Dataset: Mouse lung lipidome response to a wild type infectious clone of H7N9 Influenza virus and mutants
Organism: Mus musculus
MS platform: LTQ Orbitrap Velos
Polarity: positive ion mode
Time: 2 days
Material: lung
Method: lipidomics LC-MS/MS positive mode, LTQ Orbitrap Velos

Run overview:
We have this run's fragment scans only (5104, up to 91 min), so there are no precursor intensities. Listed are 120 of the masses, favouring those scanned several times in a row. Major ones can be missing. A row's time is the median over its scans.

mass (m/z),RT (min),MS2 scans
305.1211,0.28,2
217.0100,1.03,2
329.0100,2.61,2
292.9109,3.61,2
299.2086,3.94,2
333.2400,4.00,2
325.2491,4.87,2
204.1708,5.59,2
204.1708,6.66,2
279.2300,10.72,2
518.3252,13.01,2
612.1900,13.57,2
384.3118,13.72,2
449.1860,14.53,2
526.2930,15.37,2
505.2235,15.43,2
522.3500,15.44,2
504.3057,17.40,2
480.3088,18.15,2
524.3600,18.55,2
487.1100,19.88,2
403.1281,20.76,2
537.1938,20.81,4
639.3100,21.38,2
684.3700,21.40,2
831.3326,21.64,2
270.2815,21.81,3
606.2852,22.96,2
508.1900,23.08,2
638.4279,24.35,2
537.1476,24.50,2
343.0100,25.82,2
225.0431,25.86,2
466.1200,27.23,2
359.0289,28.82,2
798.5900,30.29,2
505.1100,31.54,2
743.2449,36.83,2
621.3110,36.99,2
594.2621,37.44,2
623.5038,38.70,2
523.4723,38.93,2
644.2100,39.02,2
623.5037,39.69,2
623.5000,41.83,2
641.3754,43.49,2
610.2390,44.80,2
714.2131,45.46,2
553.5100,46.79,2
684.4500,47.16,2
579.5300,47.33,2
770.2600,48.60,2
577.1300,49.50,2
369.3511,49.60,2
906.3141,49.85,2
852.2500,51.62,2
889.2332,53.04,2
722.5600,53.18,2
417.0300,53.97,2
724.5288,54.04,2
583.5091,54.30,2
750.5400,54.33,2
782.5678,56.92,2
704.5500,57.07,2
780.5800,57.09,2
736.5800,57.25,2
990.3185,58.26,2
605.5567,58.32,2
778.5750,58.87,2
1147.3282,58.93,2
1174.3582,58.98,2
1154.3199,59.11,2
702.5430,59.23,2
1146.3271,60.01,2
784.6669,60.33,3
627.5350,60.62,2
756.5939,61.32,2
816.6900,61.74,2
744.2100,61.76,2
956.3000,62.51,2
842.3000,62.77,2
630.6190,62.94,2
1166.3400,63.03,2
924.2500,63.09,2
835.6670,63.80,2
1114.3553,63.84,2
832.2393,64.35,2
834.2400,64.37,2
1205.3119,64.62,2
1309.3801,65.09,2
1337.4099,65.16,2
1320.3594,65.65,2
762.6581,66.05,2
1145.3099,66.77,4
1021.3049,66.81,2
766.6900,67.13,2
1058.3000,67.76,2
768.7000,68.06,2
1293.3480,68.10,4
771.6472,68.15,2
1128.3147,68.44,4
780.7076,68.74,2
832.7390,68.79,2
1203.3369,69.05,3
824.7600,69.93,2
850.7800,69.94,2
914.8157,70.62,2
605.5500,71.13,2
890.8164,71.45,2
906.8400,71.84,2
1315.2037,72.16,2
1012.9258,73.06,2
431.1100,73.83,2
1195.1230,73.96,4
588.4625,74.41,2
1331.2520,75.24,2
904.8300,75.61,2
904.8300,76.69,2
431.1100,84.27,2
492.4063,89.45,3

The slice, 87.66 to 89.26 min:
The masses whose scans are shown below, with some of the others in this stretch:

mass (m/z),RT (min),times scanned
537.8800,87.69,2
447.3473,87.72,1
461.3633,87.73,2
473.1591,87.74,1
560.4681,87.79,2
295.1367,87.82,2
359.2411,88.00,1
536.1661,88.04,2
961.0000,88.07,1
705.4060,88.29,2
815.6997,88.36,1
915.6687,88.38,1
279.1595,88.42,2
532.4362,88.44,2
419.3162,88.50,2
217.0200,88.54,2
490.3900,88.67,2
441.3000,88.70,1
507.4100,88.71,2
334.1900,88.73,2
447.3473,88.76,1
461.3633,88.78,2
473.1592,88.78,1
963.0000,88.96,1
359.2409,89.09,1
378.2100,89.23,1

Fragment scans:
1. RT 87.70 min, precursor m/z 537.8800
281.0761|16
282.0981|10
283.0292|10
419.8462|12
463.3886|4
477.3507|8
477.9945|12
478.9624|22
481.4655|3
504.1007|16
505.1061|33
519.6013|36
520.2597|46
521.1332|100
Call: Likely inorganic or metal-containing ion. A better scan would help confirm this. Estimated probability 0.78.

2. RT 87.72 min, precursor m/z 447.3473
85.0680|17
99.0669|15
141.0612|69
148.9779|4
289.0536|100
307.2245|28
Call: Best ion formula, uncertain: C28H47O4+. A better scan would help confirm this. Much of the strong signal is not assigned to this ion.

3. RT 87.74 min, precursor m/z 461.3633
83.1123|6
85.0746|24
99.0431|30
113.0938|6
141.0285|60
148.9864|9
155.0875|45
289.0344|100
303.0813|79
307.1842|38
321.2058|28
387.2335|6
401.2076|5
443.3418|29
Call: Best ion formula, uncertain: C29H49O4+. A better scan would help confirm this. Much of the strong signal is not assigned to this ion.

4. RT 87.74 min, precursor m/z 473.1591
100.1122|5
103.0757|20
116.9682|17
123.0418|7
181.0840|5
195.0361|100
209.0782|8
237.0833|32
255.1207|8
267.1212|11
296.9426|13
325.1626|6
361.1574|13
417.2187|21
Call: Low-mass fragments fit 103.0757 C5H11O2+, 100.1122 C6H14N+. Formula: undetermined. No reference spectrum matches.

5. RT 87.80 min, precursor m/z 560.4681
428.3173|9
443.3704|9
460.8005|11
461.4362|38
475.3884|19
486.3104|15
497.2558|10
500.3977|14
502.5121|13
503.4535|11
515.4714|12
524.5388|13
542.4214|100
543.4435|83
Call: Best ion formula, uncertain: C35H62NO4+.

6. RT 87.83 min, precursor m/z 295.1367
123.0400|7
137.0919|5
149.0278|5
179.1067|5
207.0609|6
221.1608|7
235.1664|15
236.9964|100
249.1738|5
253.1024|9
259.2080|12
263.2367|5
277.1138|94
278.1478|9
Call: Likely siloxane background ion. A better scan would help confirm this. Estimated probability 0.93.

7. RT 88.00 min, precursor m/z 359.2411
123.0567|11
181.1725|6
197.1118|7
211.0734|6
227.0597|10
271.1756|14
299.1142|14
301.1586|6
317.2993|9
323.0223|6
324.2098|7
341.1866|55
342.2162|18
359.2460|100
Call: Mass differences fit NH3 to 342.2162. Formula: undetermined. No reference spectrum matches.

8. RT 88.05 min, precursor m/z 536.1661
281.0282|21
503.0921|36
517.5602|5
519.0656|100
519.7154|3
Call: Likely siloxane background ion. A better scan would help confirm this. Estimated probability 0.93.

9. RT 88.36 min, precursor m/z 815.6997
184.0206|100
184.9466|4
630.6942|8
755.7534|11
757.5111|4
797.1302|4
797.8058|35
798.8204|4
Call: Best ion formula, uncertain: C47H96N2O6P+. Much of the strong signal is not assigned to this ion.

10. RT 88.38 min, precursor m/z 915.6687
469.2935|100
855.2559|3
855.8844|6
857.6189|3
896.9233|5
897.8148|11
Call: Best ion formula, uncertain: C56H92NaO8+. Estimated probability 0.56.
Assigned peaks:
- 469.2935: C27H42NaO5+

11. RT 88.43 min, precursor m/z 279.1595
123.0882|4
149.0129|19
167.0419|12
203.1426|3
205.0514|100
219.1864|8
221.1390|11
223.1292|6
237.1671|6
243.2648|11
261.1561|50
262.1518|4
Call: The ion is C16H23O4+. A better scan would help confirm this. Much of the strong signal is not assigned to this ion.

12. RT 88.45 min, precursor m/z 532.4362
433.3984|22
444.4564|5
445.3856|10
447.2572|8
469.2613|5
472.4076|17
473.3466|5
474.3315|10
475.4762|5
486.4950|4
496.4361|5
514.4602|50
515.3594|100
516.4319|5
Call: Best ion formula, uncertain: C33H58NO4+. Much of the strong signal is not assigned to this ion.

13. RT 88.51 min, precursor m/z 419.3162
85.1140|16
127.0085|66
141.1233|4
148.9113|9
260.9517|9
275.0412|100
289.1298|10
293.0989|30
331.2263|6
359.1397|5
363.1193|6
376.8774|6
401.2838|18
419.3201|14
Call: The ion is C26H43O4+. A better scan would help confirm this. Much of the strong signal is not assigned to this ion.

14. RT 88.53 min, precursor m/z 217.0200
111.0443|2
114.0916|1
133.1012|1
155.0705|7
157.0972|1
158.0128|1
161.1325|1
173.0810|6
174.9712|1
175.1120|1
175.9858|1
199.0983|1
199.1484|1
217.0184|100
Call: Formula: undetermined. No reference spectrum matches.

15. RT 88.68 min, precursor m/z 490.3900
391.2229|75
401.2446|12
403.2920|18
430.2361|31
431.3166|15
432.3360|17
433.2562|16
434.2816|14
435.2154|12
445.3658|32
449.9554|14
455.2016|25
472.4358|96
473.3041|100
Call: Best ion formula, uncertain: C30H52NO4+. Much of the strong signal is not assigned to this ion.

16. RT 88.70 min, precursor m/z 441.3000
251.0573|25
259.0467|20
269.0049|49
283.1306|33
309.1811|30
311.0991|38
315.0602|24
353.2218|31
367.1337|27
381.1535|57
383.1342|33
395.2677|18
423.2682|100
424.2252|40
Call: Best ion formula, uncertain: C26H42NaO4+. A better scan would help confirm this.

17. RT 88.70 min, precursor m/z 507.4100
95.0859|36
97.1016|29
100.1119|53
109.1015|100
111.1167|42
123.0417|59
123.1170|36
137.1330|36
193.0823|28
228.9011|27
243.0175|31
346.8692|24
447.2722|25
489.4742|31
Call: Low-mass fragments fit 137.1330 C10H17+, 123.1170 C9H15+, 111.1167 C8H15+, 109.1015 C8H13+, 100.1119 C6H14N+, 97.1016 C7H13+, 95.0859 C7H11+. Formula: undetermined. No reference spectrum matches.

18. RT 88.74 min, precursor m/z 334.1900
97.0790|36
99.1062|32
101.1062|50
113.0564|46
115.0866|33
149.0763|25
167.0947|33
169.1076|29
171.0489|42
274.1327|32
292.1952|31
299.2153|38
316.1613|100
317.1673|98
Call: Low-mass fragments fit 115.0866 C5H11N2O+. Formula: undetermined. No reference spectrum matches.

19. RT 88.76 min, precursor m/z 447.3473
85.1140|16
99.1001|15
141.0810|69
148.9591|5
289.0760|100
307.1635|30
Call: Best ion formula, uncertain: C28H47O4+. A better scan would help confirm this. Much of the strong signal is not assigned to this ion.

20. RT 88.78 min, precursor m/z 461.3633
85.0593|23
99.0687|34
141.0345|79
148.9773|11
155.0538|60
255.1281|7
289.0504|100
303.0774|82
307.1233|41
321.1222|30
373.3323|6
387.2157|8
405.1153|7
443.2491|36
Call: Best ion formula, uncertain: C29H49O4+. A better scan would help confirm this. Much of the strong signal is not assigned to this ion.

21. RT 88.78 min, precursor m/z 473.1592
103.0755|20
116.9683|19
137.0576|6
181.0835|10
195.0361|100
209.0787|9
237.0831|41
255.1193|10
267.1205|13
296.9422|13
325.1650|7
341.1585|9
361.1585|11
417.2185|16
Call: Low-mass fragments fit 103.0755 C5H11O2+. Formula: undetermined. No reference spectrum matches.

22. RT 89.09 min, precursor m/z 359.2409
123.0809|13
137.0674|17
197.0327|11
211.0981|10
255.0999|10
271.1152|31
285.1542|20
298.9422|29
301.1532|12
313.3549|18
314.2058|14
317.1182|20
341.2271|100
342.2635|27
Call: Low-mass fragments fit 123.0809 C8H11O+. Formula: undetermined. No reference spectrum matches.

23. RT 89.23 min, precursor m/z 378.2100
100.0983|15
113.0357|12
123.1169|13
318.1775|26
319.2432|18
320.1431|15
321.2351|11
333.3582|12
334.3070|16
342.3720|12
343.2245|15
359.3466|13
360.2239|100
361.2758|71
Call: Low-mass fragments fit 123.1169 C9H15+. Formula: undetermined. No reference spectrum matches.

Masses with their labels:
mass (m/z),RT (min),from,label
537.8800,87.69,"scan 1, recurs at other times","probably an inorganic or metal-containing ion (perhaps background, or a peak's tail)"
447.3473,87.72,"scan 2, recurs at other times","tentatively C28H47O4+ (the spectrum may be mixed) (perhaps background, or a peak's tail)"
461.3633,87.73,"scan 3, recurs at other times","tentatively C29H49O4+ (the spectrum may be mixed) (perhaps background, or a peak's tail)"
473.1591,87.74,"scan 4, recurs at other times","unknown (perhaps background, or a peak's tail)"
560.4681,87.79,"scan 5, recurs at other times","tentatively C35H62NO4+ (perhaps background, or a peak's tail)"
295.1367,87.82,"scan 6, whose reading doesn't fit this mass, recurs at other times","unknown (perhaps background, or a peak's tail)"
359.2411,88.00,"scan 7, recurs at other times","unknown (perhaps background, or a peak's tail)"
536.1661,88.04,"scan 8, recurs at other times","probably a siloxane background ion (perhaps background, or a peak's tail)"
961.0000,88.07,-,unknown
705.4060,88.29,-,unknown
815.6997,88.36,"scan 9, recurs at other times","tentatively C47H96N2O6P+ (the spectrum may be mixed) (perhaps background, or a peak's tail)"
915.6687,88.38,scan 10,tentatively C56H92NaO8+
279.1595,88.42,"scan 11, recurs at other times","probably C16H23O4+ (the spectrum may be mixed) (perhaps background, or a peak's tail)"
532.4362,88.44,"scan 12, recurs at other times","tentatively C33H58NO4+ (the spectrum may be mixed) (perhaps background, or a peak's tail)"
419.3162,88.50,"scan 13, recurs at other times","probably C26H43O4+ (the spectrum may be mixed) (perhaps background, or a peak's tail)"
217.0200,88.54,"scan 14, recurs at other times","unknown (perhaps background, or a peak's tail)"
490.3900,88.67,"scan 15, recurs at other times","tentatively C30H52NO4+ (the spectrum may be mixed) (perhaps background, or a peak's tail)"
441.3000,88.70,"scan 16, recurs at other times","tentatively C26H42NaO4+ (perhaps background, or a peak's tail)"
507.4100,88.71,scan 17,unknown
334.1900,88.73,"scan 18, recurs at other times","unknown (perhaps background, or a peak's tail)"
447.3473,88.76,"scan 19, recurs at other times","tentatively C28H47O4+ (the spectrum may be mixed) (perhaps background, or a peak's tail)"
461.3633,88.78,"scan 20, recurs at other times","tentatively C29H49O4+ (the spectrum may be mixed) (perhaps background, or a peak's tail)"
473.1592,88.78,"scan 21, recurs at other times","unknown (perhaps background, or a peak's tail)"
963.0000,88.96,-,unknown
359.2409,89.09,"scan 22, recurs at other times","unknown (perhaps background, or a peak's tail)"
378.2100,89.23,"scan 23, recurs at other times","unknown (perhaps background, or a peak's tail)"